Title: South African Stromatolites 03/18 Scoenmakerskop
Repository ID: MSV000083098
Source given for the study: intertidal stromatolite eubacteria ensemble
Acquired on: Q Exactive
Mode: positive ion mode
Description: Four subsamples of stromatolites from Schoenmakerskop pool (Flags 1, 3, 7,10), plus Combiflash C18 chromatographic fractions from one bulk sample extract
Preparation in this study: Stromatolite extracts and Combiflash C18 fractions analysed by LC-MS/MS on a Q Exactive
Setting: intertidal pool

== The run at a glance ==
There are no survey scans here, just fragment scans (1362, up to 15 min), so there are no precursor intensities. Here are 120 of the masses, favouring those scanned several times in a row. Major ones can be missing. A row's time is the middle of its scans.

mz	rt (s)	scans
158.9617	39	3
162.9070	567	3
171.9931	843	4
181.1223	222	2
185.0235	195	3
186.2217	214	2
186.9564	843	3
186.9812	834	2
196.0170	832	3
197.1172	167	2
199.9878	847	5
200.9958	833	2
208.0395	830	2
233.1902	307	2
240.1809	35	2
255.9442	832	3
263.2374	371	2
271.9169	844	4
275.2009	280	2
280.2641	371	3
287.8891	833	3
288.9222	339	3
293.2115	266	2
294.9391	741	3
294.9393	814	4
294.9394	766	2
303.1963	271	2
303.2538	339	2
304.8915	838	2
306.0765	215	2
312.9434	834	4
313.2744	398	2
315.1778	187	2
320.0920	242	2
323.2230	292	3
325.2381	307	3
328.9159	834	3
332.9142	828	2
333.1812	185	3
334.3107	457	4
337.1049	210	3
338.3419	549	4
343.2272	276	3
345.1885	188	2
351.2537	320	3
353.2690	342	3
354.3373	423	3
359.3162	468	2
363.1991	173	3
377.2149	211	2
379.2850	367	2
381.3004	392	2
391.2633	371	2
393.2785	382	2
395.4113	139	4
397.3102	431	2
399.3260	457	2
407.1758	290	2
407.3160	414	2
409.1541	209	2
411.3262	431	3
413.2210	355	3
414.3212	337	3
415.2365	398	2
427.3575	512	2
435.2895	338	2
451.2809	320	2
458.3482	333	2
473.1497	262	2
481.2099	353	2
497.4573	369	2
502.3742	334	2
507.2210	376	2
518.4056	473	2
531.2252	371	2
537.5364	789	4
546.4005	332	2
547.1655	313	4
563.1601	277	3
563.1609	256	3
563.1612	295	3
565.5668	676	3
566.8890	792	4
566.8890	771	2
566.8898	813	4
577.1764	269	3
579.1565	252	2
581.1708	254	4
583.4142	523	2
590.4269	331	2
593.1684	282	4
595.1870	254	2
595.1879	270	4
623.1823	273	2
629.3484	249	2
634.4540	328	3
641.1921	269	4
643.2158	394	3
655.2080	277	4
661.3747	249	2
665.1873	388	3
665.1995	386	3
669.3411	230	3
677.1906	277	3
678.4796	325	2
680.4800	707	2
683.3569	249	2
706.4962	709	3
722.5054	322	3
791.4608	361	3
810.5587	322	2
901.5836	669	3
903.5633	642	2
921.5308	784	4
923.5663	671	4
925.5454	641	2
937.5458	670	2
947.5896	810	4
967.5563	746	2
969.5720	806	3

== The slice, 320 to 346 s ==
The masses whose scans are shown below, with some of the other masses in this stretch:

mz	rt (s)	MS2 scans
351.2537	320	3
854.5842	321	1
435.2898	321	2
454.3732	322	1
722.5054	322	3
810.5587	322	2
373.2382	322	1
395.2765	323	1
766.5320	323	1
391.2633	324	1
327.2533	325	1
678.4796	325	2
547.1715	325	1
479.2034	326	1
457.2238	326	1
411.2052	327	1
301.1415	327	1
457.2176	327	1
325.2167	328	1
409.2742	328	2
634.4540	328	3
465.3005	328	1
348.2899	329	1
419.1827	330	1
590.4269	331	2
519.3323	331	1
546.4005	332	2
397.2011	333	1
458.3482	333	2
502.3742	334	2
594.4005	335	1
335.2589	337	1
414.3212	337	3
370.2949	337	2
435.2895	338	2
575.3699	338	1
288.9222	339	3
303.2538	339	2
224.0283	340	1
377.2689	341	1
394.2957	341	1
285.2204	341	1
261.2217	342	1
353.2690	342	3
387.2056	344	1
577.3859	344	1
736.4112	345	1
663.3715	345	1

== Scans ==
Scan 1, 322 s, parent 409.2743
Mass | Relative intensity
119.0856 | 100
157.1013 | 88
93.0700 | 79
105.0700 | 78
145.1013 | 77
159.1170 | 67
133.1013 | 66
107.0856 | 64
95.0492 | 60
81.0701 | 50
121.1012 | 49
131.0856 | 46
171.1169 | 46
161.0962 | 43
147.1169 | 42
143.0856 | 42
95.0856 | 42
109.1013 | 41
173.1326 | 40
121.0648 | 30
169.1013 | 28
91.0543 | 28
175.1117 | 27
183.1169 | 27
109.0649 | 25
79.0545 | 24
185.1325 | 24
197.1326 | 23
Composition C27H37O3+; not identified further. Confidence 0.97.
Assigned peaks: 79.0545 C6H7+ | 81.0701 C6H9+ | 91.0543 C7H7+ | 93.0700 C7H9+ | 95.0492 C6H7O+ | 95.0856 C7H11+ | 105.0700 C8H9+ | 107.0856 C8H11+ | 109.0649 C7H9O+ | 109.1013 C8H13+ | 119.0856 C9H11+ | 121.0648 C8H9O+ | 121.1012 C9H13+ | 131.0856 C10H11+ | 133.1013 C10H13+ | 143.0856 C11H11+ | 145.1013 C11H13+ | 147.1169 C11H15+ | 157.1013 C12H13+ | 159.1170 C12H15+ | 161.0962 C11H13O+ | 169.1013 C13H13+ | 171.1169 C13H15+ | 173.1326 C13H17+ | 175.1117 C12H15O+ | 183.1169 C14H15+ | 185.1325 C14H17+ | 197.1326 C15H17+

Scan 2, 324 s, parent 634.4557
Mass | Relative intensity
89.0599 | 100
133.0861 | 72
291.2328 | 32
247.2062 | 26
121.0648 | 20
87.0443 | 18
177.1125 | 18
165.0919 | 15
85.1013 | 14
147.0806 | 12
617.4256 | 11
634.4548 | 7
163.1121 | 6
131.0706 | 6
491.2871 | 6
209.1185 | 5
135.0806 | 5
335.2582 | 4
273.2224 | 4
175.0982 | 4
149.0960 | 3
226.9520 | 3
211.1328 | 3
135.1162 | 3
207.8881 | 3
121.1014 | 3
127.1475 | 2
[M+NH4]+, C33H60O10, CCCCCCCCCc1ccc(OCCOCCOCCOCCOCCOCCOCCOCCOCCO)cc1, Nonoxynol-9 [level 2].
Assigned peaks: 85.1013 C6H13+ from *CCCCCC | 87.0443 C4H7O2+ | 89.0599 C4H9O2+ from *CCOCCO | 121.0648 C8H9O+ | 131.0706 C6H11O3+ | 133.0861 C6H13O3+ from *CCOCCOCCO | 135.0806 C9H11O+ | 147.0806 C10H11O+ | 149.0960 C10H13O+ | 163.1121 C11H15O+ | 165.0919 C10H13O2+ | 177.1125 C8H17O4+ from *CCOCCOCCOCCO | 209.1185 C12H17O3+ | 211.1328 C12H19O3+ | 247.2062 C17H27O+ from *CCOc1ccc(CCCCCCCCC)cc1 | 273.2224 C19H29O+ | 291.2328 C19H31O2+ from *CCOCCOc1ccc(CCCCCCCCC)cc1 | 335.2582 C21H35O3+ from *CCOCCOCCOc1ccc(CCCCCCCCC)cc1 | 491.2871 C24H43O10+ from *c1ccc(OCCOCCOCCOCCOCCOCCOCCOCCOCCO)cc1 | 617.4256 C33H61O10+ loss of NH3 | 634.4548 C33H64NO10+ (precursor)

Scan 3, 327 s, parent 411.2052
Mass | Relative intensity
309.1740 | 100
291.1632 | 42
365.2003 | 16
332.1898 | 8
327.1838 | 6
Losses from the precursor: CH2O2 to 365.2003. Tentative formulas, best first: C21H32ClN2O4+, score 0.22.

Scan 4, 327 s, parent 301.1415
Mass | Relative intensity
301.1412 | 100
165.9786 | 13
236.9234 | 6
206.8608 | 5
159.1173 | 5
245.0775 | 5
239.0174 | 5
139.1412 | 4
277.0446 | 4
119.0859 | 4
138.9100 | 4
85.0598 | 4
Best ion formula, uncertain: C16H22NaO4+.

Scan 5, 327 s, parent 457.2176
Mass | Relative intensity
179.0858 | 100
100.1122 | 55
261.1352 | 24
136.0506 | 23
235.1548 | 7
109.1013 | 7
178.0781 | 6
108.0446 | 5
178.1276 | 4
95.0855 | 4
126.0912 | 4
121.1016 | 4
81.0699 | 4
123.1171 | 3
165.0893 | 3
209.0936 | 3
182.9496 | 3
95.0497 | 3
Low-mass fragments fit 109.1013 C8H13+, 100.1122 C6H14N+.

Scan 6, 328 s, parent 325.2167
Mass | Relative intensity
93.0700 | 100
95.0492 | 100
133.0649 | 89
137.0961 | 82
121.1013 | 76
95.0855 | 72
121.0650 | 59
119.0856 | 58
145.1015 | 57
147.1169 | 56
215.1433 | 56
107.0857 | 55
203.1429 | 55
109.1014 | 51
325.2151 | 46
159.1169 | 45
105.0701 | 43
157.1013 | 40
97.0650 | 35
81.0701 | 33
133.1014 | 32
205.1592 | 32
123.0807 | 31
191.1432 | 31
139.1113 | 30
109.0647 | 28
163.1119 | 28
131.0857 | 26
Composition C22H29O2+; not identified further. Confidence 1.00.
Assigned peaks: 81.0701 C6H9+ | 93.0700 C7H9+ | 95.0492 C6H7O+ | 95.0855 C7H11+ | 97.0650 C6H9O+ | 105.0701 C8H9+ | 107.0857 C8H11+ | 109.0647 C7H9O+ | 109.1014 C8H13+ | 119.0856 C9H11+ | 121.0650 C8H9O+ | 121.1013 C9H13+ | 123.0807 C8H11O+ | 131.0857 C10H11+ | 133.0649 C9H9O+ | 133.1014 C10H13+ | 137.0961 C9H13O+ | 139.1113 C9H15O+ | 145.1015 C11H13+ | 147.1169 C11H15+ | 157.1013 C12H13+ | 159.1169 C12H15+ | 163.1119 C11H15O+ | 191.1432 C13H19O+ | 203.1429 C14H19O+ | 205.1592 C14H21O+ | 215.1433 C15H19O+ | 325.2151 C22H29O2+ (precursor)

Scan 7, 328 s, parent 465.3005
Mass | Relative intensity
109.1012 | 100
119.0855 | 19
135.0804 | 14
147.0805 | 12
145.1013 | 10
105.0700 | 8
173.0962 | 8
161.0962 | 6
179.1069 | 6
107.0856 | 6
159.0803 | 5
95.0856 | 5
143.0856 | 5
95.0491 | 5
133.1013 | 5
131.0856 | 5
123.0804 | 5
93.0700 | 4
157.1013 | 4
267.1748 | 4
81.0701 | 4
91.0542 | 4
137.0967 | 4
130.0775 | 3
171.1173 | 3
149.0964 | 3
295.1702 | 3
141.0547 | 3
Composition C30H41O4+; not identified further. Confidence 0.95.
Assigned peaks: 81.0701 C6H9+ | 93.0700 C7H9+ | 95.0491 C6H7O+ | 95.0856 C7H11+ | 105.0700 C8H9+ | 107.0856 C8H11+ | 109.1012 C8H13+ | 119.0855 C9H11+ | 123.0804 C8H11O+ | 131.0856 C10H11+ | 133.1013 C10H13+ | 135.0804 C9H11O+ | 143.0856 C11H11+ | 145.1013 C11H13+ | 147.0805 C10H11O+ | 157.1013 C12H13+ | 159.0803 C11H11O+ | 161.0962 C11H13O+ | 173.0962 C12H13O+ | 179.1069 C11H15O2+ | 267.1748 C19H23O+

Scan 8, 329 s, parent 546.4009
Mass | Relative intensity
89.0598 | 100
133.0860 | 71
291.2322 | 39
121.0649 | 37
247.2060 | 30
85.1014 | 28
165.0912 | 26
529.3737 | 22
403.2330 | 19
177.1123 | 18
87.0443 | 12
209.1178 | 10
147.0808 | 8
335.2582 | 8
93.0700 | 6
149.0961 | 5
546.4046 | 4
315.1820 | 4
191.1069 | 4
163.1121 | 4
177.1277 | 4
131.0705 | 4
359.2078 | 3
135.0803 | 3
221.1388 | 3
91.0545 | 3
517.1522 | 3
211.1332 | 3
[M+NH4]+ of C29H52O8; a weak lead is CCCCCCCCCc1ccc(OCCOCCOCCOCCOCCOCCOCCO)cc1 or something close to it. Confidence 0.52. Class: Benzene and substituted derivatives.
Assigned peaks: 85.1014 C6H13+ | 87.0443 C4H7O2+ | 93.0700 C7H9+ | 121.0649 C8H9O+ | 147.0808 C10H11O+ | 149.0961 C10H13O+ | 165.0912 C10H13O2+ | 191.1069 C12H15O2+ | 209.1178 C12H17O3+ | 247.2060 C17H27O+ | 291.2322 C19H31O2+ | 403.2330 C20H35O8+ | 529.3737 C29H53O8+ loss of NH3 | 546.4046 C29H56NO8+ (precursor)
Ranked candidates for C29H52O8 [M+NH4]+: CCCCCCCCCc1ccc(OCCOCCOCCOCCOCCOCCOCCO)cc1 (0.22) | CCCCCCC(C)(C)c1ccc(OCCOCCOCCOCCOCCOCCOCCO)cc1 (0.18) | none of these (0.60)

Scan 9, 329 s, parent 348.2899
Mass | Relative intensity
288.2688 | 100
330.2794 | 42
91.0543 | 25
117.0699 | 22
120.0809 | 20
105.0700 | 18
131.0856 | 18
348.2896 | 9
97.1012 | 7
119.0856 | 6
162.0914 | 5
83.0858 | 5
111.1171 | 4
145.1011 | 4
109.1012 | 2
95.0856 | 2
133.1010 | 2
Composition C22H38NO2+; not identified further. Confidence 1.00.
Assigned peaks: 83.0858 C6H11+ | 91.0543 C7H7+ | 97.1012 C7H13+ | 105.0700 C8H9+ | 111.1171 C8H15+ | 117.0699 C9H9+ | 119.0856 C9H11+ | 120.0809 C8H10N+ | 131.0856 C10H11+ | 162.0914 C10H12NO+ | 288.2688 C20H34N+ loss of C2H4O2 | 330.2794 C22H36NO+ loss of H2O | 348.2896 C22H38NO2+ (precursor)

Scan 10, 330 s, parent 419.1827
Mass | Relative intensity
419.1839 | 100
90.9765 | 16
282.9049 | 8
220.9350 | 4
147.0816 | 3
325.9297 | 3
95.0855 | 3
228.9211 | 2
Composition C24H28NaO5+; not identified further. Another ion of the same compound would help confirm this.

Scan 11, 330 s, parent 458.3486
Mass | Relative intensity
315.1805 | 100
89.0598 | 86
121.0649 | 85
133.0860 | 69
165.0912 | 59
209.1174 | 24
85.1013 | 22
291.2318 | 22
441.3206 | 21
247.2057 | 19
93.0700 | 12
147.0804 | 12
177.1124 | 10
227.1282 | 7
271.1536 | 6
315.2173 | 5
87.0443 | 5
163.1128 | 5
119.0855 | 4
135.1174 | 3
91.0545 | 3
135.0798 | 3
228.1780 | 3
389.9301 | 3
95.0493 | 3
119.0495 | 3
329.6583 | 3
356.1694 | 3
Likely formula C25H44O6 ([M+NH4]+, ion C25H48NO6+). Confidence 1.00.
Assigned peaks: 85.1013 C6H13+ | 87.0443 C4H7O2+ | 93.0700 C7H9+ | 121.0649 C8H9O+ | 147.0804 C10H11O+ | 163.1128 C11H15O+ | 165.0912 C10H13O2+ | 209.1174 C12H17O3+ | 227.1282 C12H19O4+ | 247.2057 C17H27O+ | 271.1536 C14H23O5+ | 315.1805 C16H27O6+ | 315.2173 C17H31O5+ | 441.3206 C25H45O6+ loss of NH3
Ranked candidates for C25H44O6 [M+NH4]+: CCCCCCC(C)(C)c1ccc(OCCOCCOCCOCCOCCO)cc1 (0.28) | CCCCCCCCCc1ccc(OCCOCCOCCOCCOCCO)cc1 (0.14) | none of these (0.58)

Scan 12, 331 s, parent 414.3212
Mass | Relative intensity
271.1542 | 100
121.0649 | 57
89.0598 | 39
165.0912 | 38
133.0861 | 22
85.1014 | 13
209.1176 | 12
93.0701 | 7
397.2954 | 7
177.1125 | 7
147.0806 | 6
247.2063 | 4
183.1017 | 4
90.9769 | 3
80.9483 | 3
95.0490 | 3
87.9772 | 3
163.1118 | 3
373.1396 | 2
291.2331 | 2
Likely formula C23H40O5 ([M+NH4]+, ion C23H44NO5+). Confidence 1.00.
Assigned peaks: 85.1014 C6H13+ | 93.0701 C7H9+ | 121.0649 C8H9O+ | 147.0806 C10H11O+ | 165.0912 C10H13O2+ | 209.1176 C12H17O3+ | 271.1542 C14H23O5+ | 397.2954 C23H41O5+ loss of NH3

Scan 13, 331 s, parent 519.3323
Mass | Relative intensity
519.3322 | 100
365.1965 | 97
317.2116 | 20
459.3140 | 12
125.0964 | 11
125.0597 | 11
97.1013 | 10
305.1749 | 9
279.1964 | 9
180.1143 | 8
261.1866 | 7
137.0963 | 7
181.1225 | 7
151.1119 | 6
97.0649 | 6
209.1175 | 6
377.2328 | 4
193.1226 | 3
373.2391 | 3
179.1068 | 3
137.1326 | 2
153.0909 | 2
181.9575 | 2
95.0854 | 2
Tentative formulas, best first: C30H47O7+, score 0.81. Assuming C30H47O7+: fragments: 377.2328 C22H33O5+, 365.1965 C20H29O6+, 317.2116 C20H29O3+, 305.1749 C18H25O4+, 279.1964 C17H27O3+, 209.1175 C12H17O3+, 181.1225 C11H17O2+, 151.1119 C10H15O+, 137.0963 C9H13O+, 125.0964 C8H13O+, 125.0597 C7H9O2+, 97.1013 C7H13+, 97.0649 C6H9O+.

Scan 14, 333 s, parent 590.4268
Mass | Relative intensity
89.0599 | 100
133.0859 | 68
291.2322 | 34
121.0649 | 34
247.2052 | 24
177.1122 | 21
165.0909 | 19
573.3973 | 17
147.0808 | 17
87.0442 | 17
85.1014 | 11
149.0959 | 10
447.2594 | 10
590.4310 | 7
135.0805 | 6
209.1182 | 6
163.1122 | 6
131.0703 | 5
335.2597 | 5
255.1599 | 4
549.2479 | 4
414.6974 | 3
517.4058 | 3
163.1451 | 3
[M+NH4]+ of C31H56O9; a weak lead is CCCCCCCCCc1ccc(OCCOCCOCCOCCOCCOCCOCCOCCO)cc1 or something close to it. Confidence 0.52.
Assigned peaks: 85.1014 C6H13+ | 87.0442 C4H7O2+ | 121.0649 C8H9O+ | 131.0703 C6H11O3+ | 135.0805 C9H11O+ | 147.0808 C10H11O+ | 149.0959 C10H13O+ | 163.1122 C11H15O+ | 165.0909 C10H13O2+ | 209.1182 C12H17O3+ | 247.2052 C17H27O+ | 291.2322 C19H31O2+ | 447.2594 C22H39O9+ | 590.4310 C31H60NO9+ (precursor)
Ranked candidates for C31H56O9 [M+NH4]+: CCCCCCCCCc1ccc(OCCOCCOCCOCCOCCOCCOCCOCCO)cc1 (0.30) | CCCCCCC(C)(C)c1ccc(OCCOCCOCCOCCOCCOCCOCCOCCO)cc1 (0.20) | none of these (0.50)

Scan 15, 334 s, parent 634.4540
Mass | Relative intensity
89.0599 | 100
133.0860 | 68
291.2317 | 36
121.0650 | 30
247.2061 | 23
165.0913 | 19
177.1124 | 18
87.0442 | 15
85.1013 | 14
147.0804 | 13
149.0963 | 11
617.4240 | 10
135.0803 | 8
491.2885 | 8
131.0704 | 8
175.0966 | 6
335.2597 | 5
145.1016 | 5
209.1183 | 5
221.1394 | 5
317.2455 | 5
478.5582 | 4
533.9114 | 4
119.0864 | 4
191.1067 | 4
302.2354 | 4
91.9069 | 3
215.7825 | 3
Level 2: Nonoxynol-9 | C33H60O10 | [M+NH4]+ | CCCCCCCCCc1ccc(OCCOCCOCCOCCOCCOCCOCCOCCOCCO)cc1.
Assigned peaks: 85.1013 C6H13+ from *CCCCCC | 87.0442 C4H7O2+ | 89.0599 C4H9O2+ from *CCOCCO | 119.0864 C9H11+ | 121.0650 C8H9O+ | 131.0704 C6H11O3+ | 133.0860 C6H13O3+ from *CCOCCOCCO | 135.0803 C9H11O+ | 147.0804 C10H11O+ | 149.0963 C10H13O+ | 165.0913 C10H13O2+ | 175.0966 C8H15O4+ | 177.1124 C8H17O4+ from *CCOCCOCCOCCO | 191.1067 C12H15O2+ | 209.1183 C12H17O3+ | 221.1394 C10H21O5+ from *CCOCCOCCOCCOCCO | 247.2061 C17H27O+ from *CCOc1ccc(CCCCCCCCC)cc1 | 291.2317 C19H31O2+ from *CCOCCOc1ccc(CCCCCCCCC)cc1 | 335.2597 C21H35O3+ from *CCOCCOCCOc1ccc(CCCCCCCCC)cc1

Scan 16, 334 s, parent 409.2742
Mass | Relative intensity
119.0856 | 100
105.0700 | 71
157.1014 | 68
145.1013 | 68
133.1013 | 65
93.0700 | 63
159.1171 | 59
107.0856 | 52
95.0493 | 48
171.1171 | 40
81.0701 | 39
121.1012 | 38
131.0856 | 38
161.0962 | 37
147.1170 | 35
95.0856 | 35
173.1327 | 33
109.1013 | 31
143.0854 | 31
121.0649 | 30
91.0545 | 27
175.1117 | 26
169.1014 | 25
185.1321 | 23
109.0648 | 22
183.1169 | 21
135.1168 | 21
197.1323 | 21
Composition C27H37O3+; not identified further. Confidence 0.99.
Assigned peaks: 81.0701 C6H9+ | 91.0545 C7H7+ | 93.0700 C7H9+ | 95.0493 C6H7O+ | 95.0856 C7H11+ | 105.0700 C8H9+ | 107.0856 C8H11+ | 109.0648 C7H9O+ | 109.1013 C8H13+ | 119.0856 C9H11+ | 121.0649 C8H9O+ | 121.1012 C9H13+ | 131.0856 C10H11+ | 133.1013 C10H13+ | 135.1168 C10H15+ | 143.0854 C11H11+ | 145.1013 C11H13+ | 147.1170 C11H15+ | 157.1014 C12H13+ | 159.1171 C12H15+ | 161.0962 C11H13O+ | 169.1014 C13H13+ | 171.1171 C13H15+ | 173.1327 C13H17+ | 175.1117 C12H15O+ | 183.1169 C14H15+ | 185.1321 C14H17+ | 197.1323 C15H17+

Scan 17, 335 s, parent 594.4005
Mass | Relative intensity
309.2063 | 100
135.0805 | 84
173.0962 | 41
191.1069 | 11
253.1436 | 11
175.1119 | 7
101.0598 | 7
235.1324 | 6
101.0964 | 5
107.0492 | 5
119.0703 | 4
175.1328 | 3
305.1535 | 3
Likely formula C33H52O8 ([M+NH4]+, ion C33H56NO8+). Confidence 0.99. Class: Benzene and substituted derivatives.
Assigned peaks: 101.0598 C5H9O2+ | 101.0964 C6H13O+ | 107.0492 C7H7O+ | 135.0805 C9H11O+ | 173.0962 C12H13O+ | 175.1119 C12H15O+ | 191.1069 C12H15O2+ | 235.1324 C14H19O3+ | 253.1436 C14H21O4+ | 309.2063 C18H29O4+
Ranked candidates for C33H52O8 [M+NH4]+: CCCCOCCOCC(O)COc1ccc(C(C)(C)c2ccc(OCC(O)COCCOCCCC)cc2)cc1 (in silico) (0.21) | none of these (0.79)

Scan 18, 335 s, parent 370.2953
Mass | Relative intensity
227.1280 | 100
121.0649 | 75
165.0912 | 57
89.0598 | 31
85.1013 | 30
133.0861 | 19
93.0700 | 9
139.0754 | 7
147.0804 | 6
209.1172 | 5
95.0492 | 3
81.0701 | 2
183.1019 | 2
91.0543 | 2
Likely formula C21H36O4 ([M+NH4]+, ion C21H40NO4+). Confidence 0.99. Class: Phenol ethers.
Assigned peaks: 85.1013 C6H13+ | 93.0700 C7H9+ | 121.0649 C8H9O+ | 139.0754 C8H11O2+ | 147.0804 C10H11O+ | 165.0912 C10H13O2+ | 227.1280 C12H19O4+
Ranked candidates for C21H36O4 [M+NH4]+: CCCCCCC(C)(C)c1ccc(OCCOCCOCCO)cc1 (0.29) | none of these (0.71)

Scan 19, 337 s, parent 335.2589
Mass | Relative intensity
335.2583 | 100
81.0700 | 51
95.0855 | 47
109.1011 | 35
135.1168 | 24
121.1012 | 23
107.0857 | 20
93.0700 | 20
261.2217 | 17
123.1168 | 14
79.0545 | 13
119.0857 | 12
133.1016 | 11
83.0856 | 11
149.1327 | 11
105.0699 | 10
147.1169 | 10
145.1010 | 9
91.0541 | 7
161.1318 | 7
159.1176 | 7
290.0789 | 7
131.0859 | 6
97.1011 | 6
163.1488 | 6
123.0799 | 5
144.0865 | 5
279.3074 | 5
Appears at about the same time as scan 18, and together they fit one molecule, C21H36O4, as [M+NH4]+ there and [M+H-H2O]+ here. The ion is then C21H35O3+.
Assigned peaks: 79.0545 C6H7+ | 81.0700 C6H9+ | 83.0856 C6H11+ | 91.0541 C7H7+ | 93.0700 C7H9+ | 95.0855 C7H11+ | 97.1011 C7H13+ | 105.0699 C8H9+ | 107.0857 C8H11+ | 109.1011 C8H13+ | 119.0857 C9H11+ | 121.1012 C9H13+ | 123.0799 C8H11O+ | 123.1168 C9H15+ | 131.0859 C10H11+ | 133.1016 C10H13+ | 135.1168 C10H15+ | 145.1010 C11H13+ | 147.1169 C11H15+ | 149.1327 C11H17+ | 159.1176 C12H15+ | 161.1318 C12H17+ | 163.1488 C12H19+ | 261.2217 C18H29O+ loss of C3H6O2 | 335.2583 C21H35O3+ (precursor)

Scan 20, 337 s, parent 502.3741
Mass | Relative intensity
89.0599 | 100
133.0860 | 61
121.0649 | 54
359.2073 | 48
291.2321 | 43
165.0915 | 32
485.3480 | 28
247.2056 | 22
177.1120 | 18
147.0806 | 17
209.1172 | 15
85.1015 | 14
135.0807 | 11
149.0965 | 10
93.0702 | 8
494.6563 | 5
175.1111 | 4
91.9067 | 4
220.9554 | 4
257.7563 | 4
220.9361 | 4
Likely formula C27H48O7 ([M+NH4]+, ion C27H52NO7+). Confidence 0.99.
Assigned peaks: 85.1015 C6H13+ | 93.0702 C7H9+ | 121.0649 C8H9O+ | 135.0807 C9H11O+ | 147.0806 C10H11O+ | 149.0965 C10H13O+ | 165.0915 C10H13O2+ | 175.1111 C12H15O+ | 209.1172 C12H17O3+ | 247.2056 C17H27O+ | 359.2073 C18H31O7+ | 485.3480 C27H49O7+ loss of NH3
Ranked candidates for C27H48O7 [M+NH4]+: CCCCCCC(C)(C)c1ccc(OCCOCCOCCOCCOCCOCCO)cc1 (0.21) | CCCCCCCCCc1ccc(OCCOCCOCCOCCOCCOCCO)cc1 (0.14) | none of these (0.65)

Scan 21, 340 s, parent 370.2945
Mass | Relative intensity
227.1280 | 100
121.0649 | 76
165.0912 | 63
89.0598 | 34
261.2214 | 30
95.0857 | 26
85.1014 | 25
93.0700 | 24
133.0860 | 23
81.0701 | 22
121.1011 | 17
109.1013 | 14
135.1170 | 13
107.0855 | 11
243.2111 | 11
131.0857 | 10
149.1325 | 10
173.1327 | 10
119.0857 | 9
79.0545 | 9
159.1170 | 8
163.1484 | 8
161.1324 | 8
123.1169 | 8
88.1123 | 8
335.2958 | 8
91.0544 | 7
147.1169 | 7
Likely formula C21H36O4 ([M+NH4]+, ion C21H40NO4+). Confidence 0.99.
Assigned peaks: 79.0545 C6H7+ | 81.0701 C6H9+ | 85.1014 C6H13+ | 91.0544 C7H7+ | 93.0700 C7H9+ | 95.0857 C7H11+ | 107.0855 C8H11+ | 109.1013 C8H13+ | 119.0857 C9H11+ | 121.0649 C8H9O+ | 121.1011 C9H13+ | 123.1169 C9H15+ | 131.0857 C10H11+ | 135.1170 C10H15+ | 147.1169 C11H15+ | 149.1325 C11H17+ | 159.1170 C12H15+ | 161.1324 C12H17+ | 163.1484 C12H19+ | 165.0912 C10H13O2+ | 173.1327 C13H17+ | 227.1280 C12H19O4+ | 243.2111 C18H27+ | 261.2214 C18H29O+

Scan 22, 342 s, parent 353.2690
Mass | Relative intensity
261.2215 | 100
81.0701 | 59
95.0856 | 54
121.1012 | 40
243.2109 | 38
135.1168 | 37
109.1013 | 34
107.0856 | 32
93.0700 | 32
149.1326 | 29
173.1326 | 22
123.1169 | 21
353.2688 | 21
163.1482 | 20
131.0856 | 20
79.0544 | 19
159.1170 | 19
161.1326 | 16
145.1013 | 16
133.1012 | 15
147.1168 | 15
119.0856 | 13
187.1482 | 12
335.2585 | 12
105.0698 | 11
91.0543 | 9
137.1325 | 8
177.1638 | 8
Appears at about the same time as scan 18, and the two masses fit one molecule, C21H36O4, as [M+NH4]+ there and [M+H]+ here. [M+H]+ of MG 18:3, C21H36O4. Confidence 0.93.
Assigned peaks: 79.0544 C6H7+ | 81.0701 C6H9+ | 91.0543 C7H7+ | 93.0700 C7H9+ | 95.0856 C7H11+ | 105.0698 C8H9+ | 107.0856 C8H11+ | 109.1013 C8H13+ | 119.0856 C9H11+ | 121.1012 C9H13+ | 123.1169 C9H15+ | 131.0856 C10H11+ | 133.1012 C10H13+ | 135.1168 C10H15+ | 137.1325 C10H17+ | 145.1013 C11H13+ | 147.1168 C11H15+ | 149.1326 C11H17+ | 159.1170 C12H15+ | 161.1326 C12H17+ | 163.1482 C12H19+ | 173.1326 C13H17+ | 177.1638 C13H21+ | 187.1482 C14H19+ | 243.2109 C18H27+ | 261.2215 C18H29O+ loss of C3H8O3 | 335.2585 C21H35O3+ loss of H2O | 353.2688 C21H37O4+ (precursor)

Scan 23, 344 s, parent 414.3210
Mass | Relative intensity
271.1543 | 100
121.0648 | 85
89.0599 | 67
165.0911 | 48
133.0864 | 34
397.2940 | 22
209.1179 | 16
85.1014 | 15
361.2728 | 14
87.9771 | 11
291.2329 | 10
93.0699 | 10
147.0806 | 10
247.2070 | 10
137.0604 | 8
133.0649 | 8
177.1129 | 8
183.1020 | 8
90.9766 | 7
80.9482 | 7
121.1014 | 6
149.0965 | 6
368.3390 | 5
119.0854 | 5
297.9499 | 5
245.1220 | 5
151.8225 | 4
Likely formula C23H40O5 ([M+NH4]+, ion C23H44NO5+). Confidence 0.98.
Assigned peaks: 85.1014 C6H13+ | 93.0699 C7H9+ | 119.0854 C9H11+ | 121.0648 C8H9O+ | 121.1014 C9H13+ | 133.0649 C9H9O+ | 137.0604 C8H9O2+ | 147.0806 C10H11O+ | 149.0965 C10H13O+ | 165.0911 C10H13O2+ | 183.1020 C10H15O3+ | 209.1179 C12H17O3+ | 271.1543 C14H23O5+ | 361.2728 C23H37O3+ loss of 2 H2O + NH3 | 397.2940 C23H41O5+ loss of NH3

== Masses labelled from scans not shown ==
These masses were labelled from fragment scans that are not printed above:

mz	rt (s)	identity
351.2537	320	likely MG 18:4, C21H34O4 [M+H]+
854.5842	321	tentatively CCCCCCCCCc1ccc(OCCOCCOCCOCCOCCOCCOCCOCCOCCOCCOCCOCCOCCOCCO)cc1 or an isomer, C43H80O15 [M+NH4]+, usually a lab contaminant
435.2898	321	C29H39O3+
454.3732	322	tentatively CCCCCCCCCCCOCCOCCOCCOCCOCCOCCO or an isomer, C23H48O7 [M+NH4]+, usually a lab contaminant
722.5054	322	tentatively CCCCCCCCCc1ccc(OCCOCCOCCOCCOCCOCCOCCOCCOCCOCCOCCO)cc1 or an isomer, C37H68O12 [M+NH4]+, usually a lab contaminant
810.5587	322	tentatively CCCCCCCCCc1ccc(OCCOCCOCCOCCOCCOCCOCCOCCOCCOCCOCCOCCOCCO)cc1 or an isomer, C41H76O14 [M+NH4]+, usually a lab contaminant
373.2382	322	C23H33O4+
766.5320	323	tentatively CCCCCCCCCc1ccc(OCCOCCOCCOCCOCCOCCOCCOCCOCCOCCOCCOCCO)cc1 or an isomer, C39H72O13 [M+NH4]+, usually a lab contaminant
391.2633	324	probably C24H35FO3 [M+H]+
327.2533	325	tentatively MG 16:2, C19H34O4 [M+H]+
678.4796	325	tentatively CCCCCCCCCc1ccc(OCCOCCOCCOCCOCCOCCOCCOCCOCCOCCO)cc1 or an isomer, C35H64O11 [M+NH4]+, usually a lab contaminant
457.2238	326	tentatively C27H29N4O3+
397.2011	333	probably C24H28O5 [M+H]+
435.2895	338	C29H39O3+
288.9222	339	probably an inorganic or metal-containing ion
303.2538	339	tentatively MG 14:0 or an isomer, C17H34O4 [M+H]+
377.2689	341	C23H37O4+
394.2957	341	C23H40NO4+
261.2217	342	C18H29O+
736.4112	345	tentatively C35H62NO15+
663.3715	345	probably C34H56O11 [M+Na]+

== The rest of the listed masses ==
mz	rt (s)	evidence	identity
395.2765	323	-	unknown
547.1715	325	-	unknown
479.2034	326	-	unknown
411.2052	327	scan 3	unknown
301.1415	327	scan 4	tentatively C16H22NaO4+
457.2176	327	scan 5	unknown
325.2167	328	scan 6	C22H29O2+
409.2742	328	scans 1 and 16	C27H37O3+
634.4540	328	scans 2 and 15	putatively Nonoxynol-9, C33H60O10 [M+NH4]+, usually a lab contaminant
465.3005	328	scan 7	C30H41O4+
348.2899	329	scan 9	C22H38NO2+
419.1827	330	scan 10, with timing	probably [M+Na]+ of the molecule that gives 397.2011 (C24H28O5)
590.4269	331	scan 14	tentatively CCCCCCCCCc1ccc(OCCOCCOCCOCCOCCOCCOCCOCCO)cc1 or an isomer, C31H56O9 [M+NH4]+, usually a lab contaminant
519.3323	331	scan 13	unknown
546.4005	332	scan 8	tentatively CCCCCCCCCc1ccc(OCCOCCOCCOCCOCCOCCOCCO)cc1 or an isomer, C29H52O8 [M+NH4]+, usually a lab contaminant
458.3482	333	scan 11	probably C25H44O6 [M+NH4]+, in a PEG-type series, so probably a contaminant
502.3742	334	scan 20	probably C27H48O7 [M+NH4]+, in a PEG-type series, so probably a contaminant
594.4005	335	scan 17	probably C33H52O8 [M+NH4]+
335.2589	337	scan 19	C21H35O3+
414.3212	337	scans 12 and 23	probably C23H40O5 [M+NH4]+, in a PEG-type series, so probably a contaminant
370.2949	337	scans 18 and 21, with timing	probably [M+NH4]+ of the molecule that gives 353.2690 (MG 18:3)
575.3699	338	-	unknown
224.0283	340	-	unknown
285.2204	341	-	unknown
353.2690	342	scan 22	MG 18:3, C21H36O4 [M+H]+
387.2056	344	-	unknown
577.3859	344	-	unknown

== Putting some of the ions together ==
- At 333 s, 2 masses probably come from one molecule, C24H28O5: 397.2011 [M+H]+ and 419.1827 [M+Na]+.
- At 342 s, 2 masses probably come from one molecule, MG 18:3 (C21H36O4): 353.2690 [M+H]+ and 370.2949 [M+NH4]+.